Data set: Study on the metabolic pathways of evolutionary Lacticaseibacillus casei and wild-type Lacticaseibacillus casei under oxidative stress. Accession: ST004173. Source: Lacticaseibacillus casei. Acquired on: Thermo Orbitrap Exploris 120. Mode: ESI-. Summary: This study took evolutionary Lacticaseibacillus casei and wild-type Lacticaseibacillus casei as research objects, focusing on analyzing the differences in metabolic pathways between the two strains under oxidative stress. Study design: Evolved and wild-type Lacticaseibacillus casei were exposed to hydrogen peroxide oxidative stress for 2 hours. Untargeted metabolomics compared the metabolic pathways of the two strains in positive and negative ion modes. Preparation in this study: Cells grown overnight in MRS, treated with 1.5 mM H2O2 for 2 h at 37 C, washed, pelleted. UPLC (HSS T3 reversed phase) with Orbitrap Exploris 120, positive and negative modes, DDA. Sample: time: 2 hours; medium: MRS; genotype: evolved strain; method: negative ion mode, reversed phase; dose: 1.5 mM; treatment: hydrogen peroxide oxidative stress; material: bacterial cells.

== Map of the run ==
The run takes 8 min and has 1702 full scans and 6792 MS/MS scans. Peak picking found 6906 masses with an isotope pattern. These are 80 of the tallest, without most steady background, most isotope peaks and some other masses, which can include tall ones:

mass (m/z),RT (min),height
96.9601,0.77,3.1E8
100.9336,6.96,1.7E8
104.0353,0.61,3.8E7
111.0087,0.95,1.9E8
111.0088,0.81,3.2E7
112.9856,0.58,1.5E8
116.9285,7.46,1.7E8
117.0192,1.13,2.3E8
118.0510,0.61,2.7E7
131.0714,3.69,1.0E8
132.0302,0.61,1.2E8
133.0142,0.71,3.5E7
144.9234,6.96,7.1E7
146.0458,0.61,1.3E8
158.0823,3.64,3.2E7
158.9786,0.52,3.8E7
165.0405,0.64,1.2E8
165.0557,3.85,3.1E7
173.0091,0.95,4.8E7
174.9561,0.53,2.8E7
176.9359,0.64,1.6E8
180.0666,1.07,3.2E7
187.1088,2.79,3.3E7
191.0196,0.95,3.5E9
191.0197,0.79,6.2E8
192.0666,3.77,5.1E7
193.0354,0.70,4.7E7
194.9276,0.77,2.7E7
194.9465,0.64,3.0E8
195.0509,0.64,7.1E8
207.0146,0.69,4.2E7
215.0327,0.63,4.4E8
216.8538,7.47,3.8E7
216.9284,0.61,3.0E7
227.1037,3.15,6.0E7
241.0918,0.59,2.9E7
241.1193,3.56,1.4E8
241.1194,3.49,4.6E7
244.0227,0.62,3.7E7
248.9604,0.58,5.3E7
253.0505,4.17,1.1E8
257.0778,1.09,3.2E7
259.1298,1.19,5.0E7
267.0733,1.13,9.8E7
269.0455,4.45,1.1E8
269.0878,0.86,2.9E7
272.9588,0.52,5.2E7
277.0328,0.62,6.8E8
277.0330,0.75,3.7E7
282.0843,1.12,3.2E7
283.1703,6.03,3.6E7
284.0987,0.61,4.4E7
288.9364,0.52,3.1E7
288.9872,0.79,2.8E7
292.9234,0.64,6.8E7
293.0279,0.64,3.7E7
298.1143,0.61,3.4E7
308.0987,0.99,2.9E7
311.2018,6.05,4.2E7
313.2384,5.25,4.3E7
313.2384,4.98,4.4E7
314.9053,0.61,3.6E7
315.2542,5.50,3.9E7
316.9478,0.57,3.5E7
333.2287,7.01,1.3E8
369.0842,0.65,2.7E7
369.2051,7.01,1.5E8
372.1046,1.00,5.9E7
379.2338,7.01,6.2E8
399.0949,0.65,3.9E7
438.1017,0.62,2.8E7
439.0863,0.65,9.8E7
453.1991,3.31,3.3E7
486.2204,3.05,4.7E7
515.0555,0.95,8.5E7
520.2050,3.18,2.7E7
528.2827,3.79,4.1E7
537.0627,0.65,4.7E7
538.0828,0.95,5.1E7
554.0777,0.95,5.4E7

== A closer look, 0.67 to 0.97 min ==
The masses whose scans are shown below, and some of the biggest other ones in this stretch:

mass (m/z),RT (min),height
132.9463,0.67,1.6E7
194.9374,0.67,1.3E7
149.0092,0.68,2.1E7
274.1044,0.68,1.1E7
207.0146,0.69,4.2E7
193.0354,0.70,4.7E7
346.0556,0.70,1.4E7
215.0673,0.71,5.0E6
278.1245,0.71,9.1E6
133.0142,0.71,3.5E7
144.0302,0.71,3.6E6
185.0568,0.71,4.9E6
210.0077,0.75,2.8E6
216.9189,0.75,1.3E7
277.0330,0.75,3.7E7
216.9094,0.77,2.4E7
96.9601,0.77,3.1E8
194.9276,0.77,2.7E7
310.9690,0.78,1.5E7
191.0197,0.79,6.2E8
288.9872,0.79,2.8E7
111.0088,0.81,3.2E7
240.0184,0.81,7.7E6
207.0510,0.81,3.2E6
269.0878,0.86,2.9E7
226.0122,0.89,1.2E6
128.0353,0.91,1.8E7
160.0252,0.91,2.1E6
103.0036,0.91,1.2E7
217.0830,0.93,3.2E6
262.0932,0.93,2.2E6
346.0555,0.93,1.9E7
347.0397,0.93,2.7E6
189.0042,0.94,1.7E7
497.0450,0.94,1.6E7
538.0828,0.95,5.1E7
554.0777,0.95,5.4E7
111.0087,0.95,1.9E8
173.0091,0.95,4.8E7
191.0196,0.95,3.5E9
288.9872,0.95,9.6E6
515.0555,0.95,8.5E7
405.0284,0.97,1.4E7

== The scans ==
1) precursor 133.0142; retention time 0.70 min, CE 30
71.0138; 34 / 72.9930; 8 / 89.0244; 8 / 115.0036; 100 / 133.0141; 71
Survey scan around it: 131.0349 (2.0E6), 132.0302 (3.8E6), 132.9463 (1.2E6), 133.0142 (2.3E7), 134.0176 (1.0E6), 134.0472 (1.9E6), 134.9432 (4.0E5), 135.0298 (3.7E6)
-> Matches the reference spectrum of Malic acid. Formula C4H6O5, ion [M-H]-, structure O=C(O)CC(O)C(=O)O. Compound class: Organic acids and derivatives > Hydroxy acids and derivatives.
Peak formulas, by exact mass:
71.0138 = C3H3O2- (CH2O3 lost)
72.9930 = C2HO3- (C2H4O2 lost)
89.0244 = C3H5O3- (CO2 lost)
115.0036 = C4H3O4- (H2O lost)
133.0141 = C4H5O5- (precursor)

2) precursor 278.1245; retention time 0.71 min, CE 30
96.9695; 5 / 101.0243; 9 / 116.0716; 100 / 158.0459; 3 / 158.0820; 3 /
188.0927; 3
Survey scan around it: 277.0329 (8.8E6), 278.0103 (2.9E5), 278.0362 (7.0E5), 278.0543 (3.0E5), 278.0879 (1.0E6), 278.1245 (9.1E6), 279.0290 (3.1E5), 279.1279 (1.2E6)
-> Ion formula C11H20NO7-; adduct and structure open.
Peak formulas, by exact mass:
101.0243 = C4H5O3- (C7H15NO4 lost)
116.0716 = C5H10NO2- (C6H10O5 lost)

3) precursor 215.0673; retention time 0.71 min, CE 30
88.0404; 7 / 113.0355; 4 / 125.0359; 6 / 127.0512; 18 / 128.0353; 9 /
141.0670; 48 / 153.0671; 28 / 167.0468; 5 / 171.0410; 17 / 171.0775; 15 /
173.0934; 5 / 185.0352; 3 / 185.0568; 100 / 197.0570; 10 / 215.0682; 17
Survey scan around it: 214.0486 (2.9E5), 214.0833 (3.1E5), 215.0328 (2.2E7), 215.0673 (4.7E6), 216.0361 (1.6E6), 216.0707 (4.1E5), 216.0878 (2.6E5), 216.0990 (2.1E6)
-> [M-H]- of C8H12N2O5; a weak lead is O=C1CCC(C(=O)NC(CO)C(=O)O)N1 or something close to it. Class: Carboxylic acids and derivatives. The spectrum may be mixed.
Peak formulas, by exact mass:
88.0404 = C3H6NO2- (C5H5NO3 lost)
125.0359 = C5H5N2O2- (C3H6O3 lost)
127.0512 = C5H7N2O2- (C3H4O3 lost)
128.0353 = C5H6NO3- (C3H5NO2 lost)
141.0670 = C6H9N2O2- (C2H2O3 lost)
153.0671 = C7H9N2O2- (CH2O3 lost)
167.0468 = C7H7N2O3- (CH4O2 lost)
171.0410 = C6H7N2O4- (C2H4O lost)
171.0775 = C7H11N2O3- (CO2 lost)
185.0568 = C7H9N2O4- (CH2O lost)
197.0570 = C8H9N2O4- (H2O lost)
215.0682 = C8H11N2O5- (precursor)

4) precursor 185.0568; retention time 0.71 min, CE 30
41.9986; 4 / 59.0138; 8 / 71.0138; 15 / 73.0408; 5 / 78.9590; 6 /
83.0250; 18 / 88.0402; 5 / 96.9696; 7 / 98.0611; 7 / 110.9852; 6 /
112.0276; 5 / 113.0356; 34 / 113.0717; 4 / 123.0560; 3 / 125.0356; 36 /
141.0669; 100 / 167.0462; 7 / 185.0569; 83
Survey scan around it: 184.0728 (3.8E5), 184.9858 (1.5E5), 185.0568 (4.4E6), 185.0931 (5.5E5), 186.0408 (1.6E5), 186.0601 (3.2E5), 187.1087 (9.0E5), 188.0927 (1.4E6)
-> Ion formula C7H9N2O4-; adduct and structure open. Class: Carboxylic acids and derivatives.
Peak formulas, by exact mass:
59.0138 = C2H3O2- (C5H6N2O2 lost)
71.0138 = C3H3O2- (C4H6N2O2 lost)
73.0408 = C2H5N2O- (C5H4O3 lost)
83.0250 = C3H3N2O- (C4H6O3 lost)
88.0402 = C3H6NO2- (C4H3NO2 lost)
98.0611 = C5H8NO- (C2HNO3 lost)
113.0356 = C4H5N2O2- (C3H4O2 lost)
125.0356 = C5H5N2O2- (C2H4O2 lost)
141.0669 = C6H9N2O2- (CO2 lost)
167.0462 = C7H7N2O3- (H2O lost)
185.0569 = C7H9N2O4- (precursor)

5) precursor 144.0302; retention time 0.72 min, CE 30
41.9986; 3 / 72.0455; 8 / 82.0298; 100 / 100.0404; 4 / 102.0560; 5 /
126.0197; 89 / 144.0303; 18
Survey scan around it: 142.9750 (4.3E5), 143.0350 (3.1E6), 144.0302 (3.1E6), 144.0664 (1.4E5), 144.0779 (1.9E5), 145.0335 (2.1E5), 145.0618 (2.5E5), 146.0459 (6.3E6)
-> Ion formula C5H6NO4-; adduct and structure open.
Peak formulas, by exact mass:
72.0455 = C3H6NO- (C2O3 lost)
82.0298 = C4H4NO- (CH2O3 lost)
100.0404 = C4H6NO2- (CO2 lost)
126.0197 = C5H4NO3- (H2O lost)
144.0303 = C5H6NO4- (precursor)

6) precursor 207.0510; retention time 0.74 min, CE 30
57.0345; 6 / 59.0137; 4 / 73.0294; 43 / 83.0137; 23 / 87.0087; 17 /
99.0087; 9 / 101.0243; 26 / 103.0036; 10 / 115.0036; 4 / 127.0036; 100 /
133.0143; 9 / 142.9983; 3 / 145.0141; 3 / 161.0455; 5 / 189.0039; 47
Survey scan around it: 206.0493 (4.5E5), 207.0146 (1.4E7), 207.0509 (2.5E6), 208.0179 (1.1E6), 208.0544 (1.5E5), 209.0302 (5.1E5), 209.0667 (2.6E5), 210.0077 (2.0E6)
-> Ion formula C7H11O7-; adduct and structure open.
Peak formulas, by exact mass:
57.0345 = C3H5O- (C4H6O6 lost)
73.0294 = C3H5O2- (C4H6O5 lost)
83.0137 = C4H3O2- (C3H8O5 lost)
87.0087 = C3H3O3- (C4H8O4 lost)
99.0087 = C4H3O3- (C3H8O4 lost)
101.0243 = C4H5O3- (C3H6O4 lost)
103.0036 = C3H3O4- (C4H8O3 lost)
115.0036 = C4H3O4- (C3H8O3 lost)
127.0036 = C5H3O4-
133.0143 = C4H5O5- (C3H6O2 lost)
161.0455 = C6H9O5- (CH2O2 lost)

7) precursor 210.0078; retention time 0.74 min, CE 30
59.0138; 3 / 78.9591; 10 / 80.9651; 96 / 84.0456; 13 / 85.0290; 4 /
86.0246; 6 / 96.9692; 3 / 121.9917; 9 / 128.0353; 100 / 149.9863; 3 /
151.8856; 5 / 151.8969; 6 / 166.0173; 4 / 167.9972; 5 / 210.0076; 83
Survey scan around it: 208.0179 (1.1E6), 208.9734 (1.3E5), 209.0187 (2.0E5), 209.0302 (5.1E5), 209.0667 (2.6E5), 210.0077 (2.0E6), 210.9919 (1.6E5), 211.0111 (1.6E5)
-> Ion formula C5H8NO6S-; adduct and structure open. Class: Carboxylic acids and derivatives.
Peak formulas, by exact mass:
80.9651 = HO3S- (C5H7NO3 lost)
84.0456 = C4H6NO- (CH2O5S lost)
86.0246 = C3H4NO2- (C2H4O4S lost)
121.9917 = C2H4NO3S- (C3H4O3 lost)
128.0353 = C5H6NO3- (H2O3S lost)
166.0173 = C4H8NO4S- (CO2 lost)
167.9972 = C3H6NO5S- (C2H2O lost)
210.0076 = C5H8NO6S- (precursor)

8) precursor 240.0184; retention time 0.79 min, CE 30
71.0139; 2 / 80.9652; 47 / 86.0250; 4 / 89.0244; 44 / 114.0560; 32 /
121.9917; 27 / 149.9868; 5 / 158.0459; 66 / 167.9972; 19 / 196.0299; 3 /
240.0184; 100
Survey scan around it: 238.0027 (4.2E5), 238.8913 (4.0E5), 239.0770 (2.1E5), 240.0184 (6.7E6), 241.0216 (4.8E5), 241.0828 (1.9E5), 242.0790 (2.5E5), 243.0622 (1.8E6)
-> Ion C6H10NO7S-, likely [M-H]- of C6H11NO7S; structure open. Class: Carboxylic acids and derivatives.
Chance of each structure for C6H11NO7S [M-H]-:
CC(O)C(=O)NC(CS(=O)(=O)O)C(=O)O (in silico) 0.14
CC(OC(=O)C(N)CS(=O)(=O)O)C(=O)O (in silico) 0.07
none of these 0.79
Peak formulas, by exact mass:
80.9652 = HO3S- (C6H9NO4 lost)
86.0250 = C3H4NO2- (C3H6O5S lost)
89.0244 = C3H5O3- (C3H5NO4S lost)
114.0560 = C5H8NO2- (CH2O5S lost)
121.9917 = C2H4NO3S- (C4H6O4 lost)
149.9868 = C3H4NO4S- (C3H6O3 lost)
158.0459 = C6H8NO4- (H2O3S lost)
167.9972 = C3H6NO5S- (C3H4O2 lost)
240.0184 = C6H10NO7S- (precursor)

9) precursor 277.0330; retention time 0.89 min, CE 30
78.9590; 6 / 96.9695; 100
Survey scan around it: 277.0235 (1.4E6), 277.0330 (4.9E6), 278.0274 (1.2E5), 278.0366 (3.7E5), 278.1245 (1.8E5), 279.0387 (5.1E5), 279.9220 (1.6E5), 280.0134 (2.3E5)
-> Ion formula C6H14O10P-; adduct and structure open. Class: Organic phosphoric acids and derivatives.
Peak formulas, by exact mass:
78.9590 = O3P- (C6H14O7 lost)
96.9695 = H2O4P- (C6H12O6 lost)

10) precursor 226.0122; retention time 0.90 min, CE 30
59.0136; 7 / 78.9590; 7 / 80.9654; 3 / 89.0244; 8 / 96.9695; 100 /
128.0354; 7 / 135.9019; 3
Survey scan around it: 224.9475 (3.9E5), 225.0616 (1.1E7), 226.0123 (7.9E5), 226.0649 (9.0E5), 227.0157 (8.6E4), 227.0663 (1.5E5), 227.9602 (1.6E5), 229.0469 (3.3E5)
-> Ion C5H9NO7P-, likely [M-H]- of C5H10NO7P; structure open. Class: Carboxylic acids and derivatives.
Chance of each structure for C5H10NO7P [M-H]-:
gamma-Glutamyl phosphate, NC(CCC(=O)OP(=O)(O)O)C(=O)O 0.29
none of these 0.71
Peak formulas, by exact mass:
59.0136 = C2H3O2- (C3H6NO5P lost)
78.9590 = O3P- (C5H9NO4 lost)
89.0244 = C3H5O3- (C2H4NO4P lost)
96.9695 = H2O4P- (C5H7NO3 lost)
128.0354 = C5H6NO3- (H3PO4 lost)

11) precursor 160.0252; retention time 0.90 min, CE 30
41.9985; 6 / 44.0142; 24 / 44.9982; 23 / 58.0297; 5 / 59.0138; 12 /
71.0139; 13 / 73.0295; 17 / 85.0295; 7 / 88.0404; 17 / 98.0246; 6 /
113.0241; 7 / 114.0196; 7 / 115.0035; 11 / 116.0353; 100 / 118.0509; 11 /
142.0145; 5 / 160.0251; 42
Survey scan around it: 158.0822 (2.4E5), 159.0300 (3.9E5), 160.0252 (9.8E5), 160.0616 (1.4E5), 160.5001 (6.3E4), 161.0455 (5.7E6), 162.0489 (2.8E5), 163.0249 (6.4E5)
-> Ion formula C5H6NO5-; adduct and structure open. Class: Carboxylic acids and derivatives.
Peak formulas, by exact mass:
41.9985 = CNO- (C4H6O4 lost)
44.0142 = CH2NO- (C4H4O4 lost)
44.9982 = CHO2- (C4H5NO3 lost)
58.0297 = C2H4NO- (C3H2O4 lost)
59.0138 = C2H3O2- (C3H3NO3 lost)
71.0139 = C3H3O2- (C2H3NO3 lost)
73.0295 = C3H5O2- (C2HNO3 lost)
85.0295 = C4H5O2- (CHNO3 lost)
88.0404 = C3H6NO2- (C2O3 lost)
98.0246 = C4H4NO2- (CH2O3 lost)
114.0196 = C4H4NO3- (CH2O2 lost)
115.0035 = C4H3O4- (CH3NO lost)
116.0353 = C4H6NO3- (CO2 lost)
142.0145 = C5H4NO4- (H2O lost)
160.0251 = C5H6NO5- (precursor)

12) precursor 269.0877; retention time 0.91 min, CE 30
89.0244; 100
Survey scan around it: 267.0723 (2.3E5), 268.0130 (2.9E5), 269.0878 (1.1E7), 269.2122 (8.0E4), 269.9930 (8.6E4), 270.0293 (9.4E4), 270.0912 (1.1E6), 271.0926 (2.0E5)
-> Ion formula C9H17O9-; adduct and structure open.
Peak formulas, by exact mass:
89.0244 = C3H5O3- (C6H12O6 lost)

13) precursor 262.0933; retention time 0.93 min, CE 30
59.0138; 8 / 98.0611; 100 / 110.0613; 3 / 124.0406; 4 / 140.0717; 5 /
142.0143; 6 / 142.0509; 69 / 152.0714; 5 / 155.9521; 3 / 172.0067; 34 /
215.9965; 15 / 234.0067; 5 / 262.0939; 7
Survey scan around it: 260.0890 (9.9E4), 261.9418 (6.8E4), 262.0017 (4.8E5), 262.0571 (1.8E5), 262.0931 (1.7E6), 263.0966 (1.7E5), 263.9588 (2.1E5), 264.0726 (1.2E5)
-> Ion C10H16NO7-, likely [M-H]- of C10H17NO7; structure open.
Peak formulas, by exact mass:
59.0138 = C2H3O2-
98.0611 = C5H8NO- (C5H8O6 lost)
140.0717 = C7H10NO2- (C3H6O5 lost)
142.0143 = C5H4NO4- (C5H12O3 lost)
142.0509 = C6H8NO3- (C4H8O4 lost)
152.0714 = C8H10NO2- (C2H6O5 lost)
262.0939 = C10H16NO7- (precursor)

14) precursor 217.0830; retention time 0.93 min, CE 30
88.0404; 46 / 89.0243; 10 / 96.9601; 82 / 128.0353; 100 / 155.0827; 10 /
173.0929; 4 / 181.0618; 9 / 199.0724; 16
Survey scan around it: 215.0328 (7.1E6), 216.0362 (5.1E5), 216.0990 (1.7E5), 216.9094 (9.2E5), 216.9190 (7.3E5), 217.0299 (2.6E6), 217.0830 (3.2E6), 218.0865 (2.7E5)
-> Ion formula C8H13N2O5-; adduct and structure open. Class: Carboxylic acids and derivatives.
Peak formulas, by exact mass:
88.0404 = C3H6NO2- (C5H7NO3 lost)
89.0243 = C3H5O3- (C5H8N2O2 lost)
128.0353 = C5H6NO3- (C3H7NO2 lost)
155.0827 = C7H11N2O2- (CH2O3 lost)
181.0618 = C8H9N2O3- (2 H2O lost)
199.0724 = C8H11N2O4- (H2O lost)

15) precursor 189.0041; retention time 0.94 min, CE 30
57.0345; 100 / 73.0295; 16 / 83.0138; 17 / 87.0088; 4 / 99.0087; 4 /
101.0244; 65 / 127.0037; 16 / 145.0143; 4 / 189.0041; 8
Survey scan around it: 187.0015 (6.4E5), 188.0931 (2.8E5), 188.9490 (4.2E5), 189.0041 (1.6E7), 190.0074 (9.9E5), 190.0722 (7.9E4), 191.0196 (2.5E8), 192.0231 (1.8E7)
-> Ion formula C6H5O7-; adduct and structure open. Class: Carboxylic acids and derivatives.
Peak formulas, by exact mass:
57.0345 = C3H5O- (C3O6 lost)
73.0295 = C3H5O2- (C3O5 lost)
83.0138 = C4H3O2- (C2H2O5 lost)
99.0087 = C4H3O3- (C2H2O4 lost)
101.0244 = C4H5O3- (C2O4 lost)
127.0037 = C5H3O4- (CH2O3 lost)
189.0041 = C6H5O7- (precursor)

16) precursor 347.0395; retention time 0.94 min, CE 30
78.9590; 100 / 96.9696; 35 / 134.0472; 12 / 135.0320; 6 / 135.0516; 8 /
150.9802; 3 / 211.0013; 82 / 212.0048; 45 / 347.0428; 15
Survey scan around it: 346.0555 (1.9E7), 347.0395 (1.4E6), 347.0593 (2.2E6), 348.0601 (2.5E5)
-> Ion C10H12N4O8P-, likely [M-H]- of C10H13N4O8P; structure open. Class: Purine nucleotides.
Chance of each structure for C10H13N4O8P [M-H]-:
inosine 3'-monophosphate, O=P(O)(O)OC1C(CO)OC(n2cnc3c(O)ncnc32)C1O 0.16
Inosine-5'-monophosphate, O=c1nc[nH]c2c1ncn2C1OC(COP(=O)(O)O)C(O)C1O 0.12
O=C1N=CN=C2C1N=CN2C1OC(CO)C(O)C1OP(=O)(O)O 0.04
none of these 0.68
Peak formulas, by exact mass:
78.9590 = O3P-
96.9696 = H2O4P-
211.0013 = C5H8O7P- (C5H4N4O lost)
347.0428 = C10H12N4O8P- (precursor)

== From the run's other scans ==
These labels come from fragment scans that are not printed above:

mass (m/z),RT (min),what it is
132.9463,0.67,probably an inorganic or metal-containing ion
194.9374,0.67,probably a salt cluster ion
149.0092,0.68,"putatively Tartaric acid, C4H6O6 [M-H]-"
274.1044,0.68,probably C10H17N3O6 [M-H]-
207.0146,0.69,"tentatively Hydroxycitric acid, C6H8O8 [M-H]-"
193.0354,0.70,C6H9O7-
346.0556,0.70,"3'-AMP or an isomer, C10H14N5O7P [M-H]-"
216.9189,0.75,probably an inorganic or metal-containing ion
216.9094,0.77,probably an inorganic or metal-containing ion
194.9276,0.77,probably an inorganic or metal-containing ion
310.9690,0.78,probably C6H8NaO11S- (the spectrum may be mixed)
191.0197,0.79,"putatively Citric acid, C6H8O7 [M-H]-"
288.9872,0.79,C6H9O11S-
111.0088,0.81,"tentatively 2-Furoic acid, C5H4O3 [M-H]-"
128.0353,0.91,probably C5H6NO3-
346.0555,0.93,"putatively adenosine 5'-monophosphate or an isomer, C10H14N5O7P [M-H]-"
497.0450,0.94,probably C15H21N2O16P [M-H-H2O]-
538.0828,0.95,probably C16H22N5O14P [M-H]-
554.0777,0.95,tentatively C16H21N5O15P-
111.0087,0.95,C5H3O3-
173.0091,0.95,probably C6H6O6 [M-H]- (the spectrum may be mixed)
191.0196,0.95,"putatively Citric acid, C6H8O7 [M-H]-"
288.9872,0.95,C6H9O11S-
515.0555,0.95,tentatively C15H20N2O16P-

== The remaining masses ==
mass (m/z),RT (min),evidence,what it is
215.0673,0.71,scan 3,"tentatively O=C1CCC(C(=O)NC(CO)C(=O)O)N1 or an isomer, C8H12N2O5 [M-H]- (the spectrum may be mixed)"
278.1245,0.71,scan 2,C11H20NO7-
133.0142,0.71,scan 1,"putatively Malic acid, C4H6O5 [M-H]-"
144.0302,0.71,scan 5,C5H6NO4-
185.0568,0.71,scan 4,C7H9N2O4-
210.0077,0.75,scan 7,C5H8NO6S-
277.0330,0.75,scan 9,C6H14O10P-
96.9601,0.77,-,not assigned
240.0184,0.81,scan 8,probably C6H11NO7S [M-H]-
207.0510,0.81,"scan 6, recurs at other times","C7H11O7- (perhaps background, or a peak's tail)"
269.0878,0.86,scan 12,C9H17O9-
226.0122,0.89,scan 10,probably C5H10NO7P [M-H]-
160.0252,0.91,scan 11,C5H6NO5-
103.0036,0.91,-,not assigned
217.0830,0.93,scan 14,C8H13N2O5-
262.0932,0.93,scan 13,probably C10H17NO7 [M-H]-
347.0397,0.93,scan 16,probably C10H13N4O8P [M-H]-
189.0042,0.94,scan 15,C6H5O7-
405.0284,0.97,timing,probably [2M+Na-2H]- of the molecule that gives 191.0196 (putatively Citric acid)

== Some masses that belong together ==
- At 0.95 min, 2 masses probably come from one molecule, putatively Citric acid (C6H8O7): 191.0196 [M-H]- and 405.0284 [2M+Na-2H]-.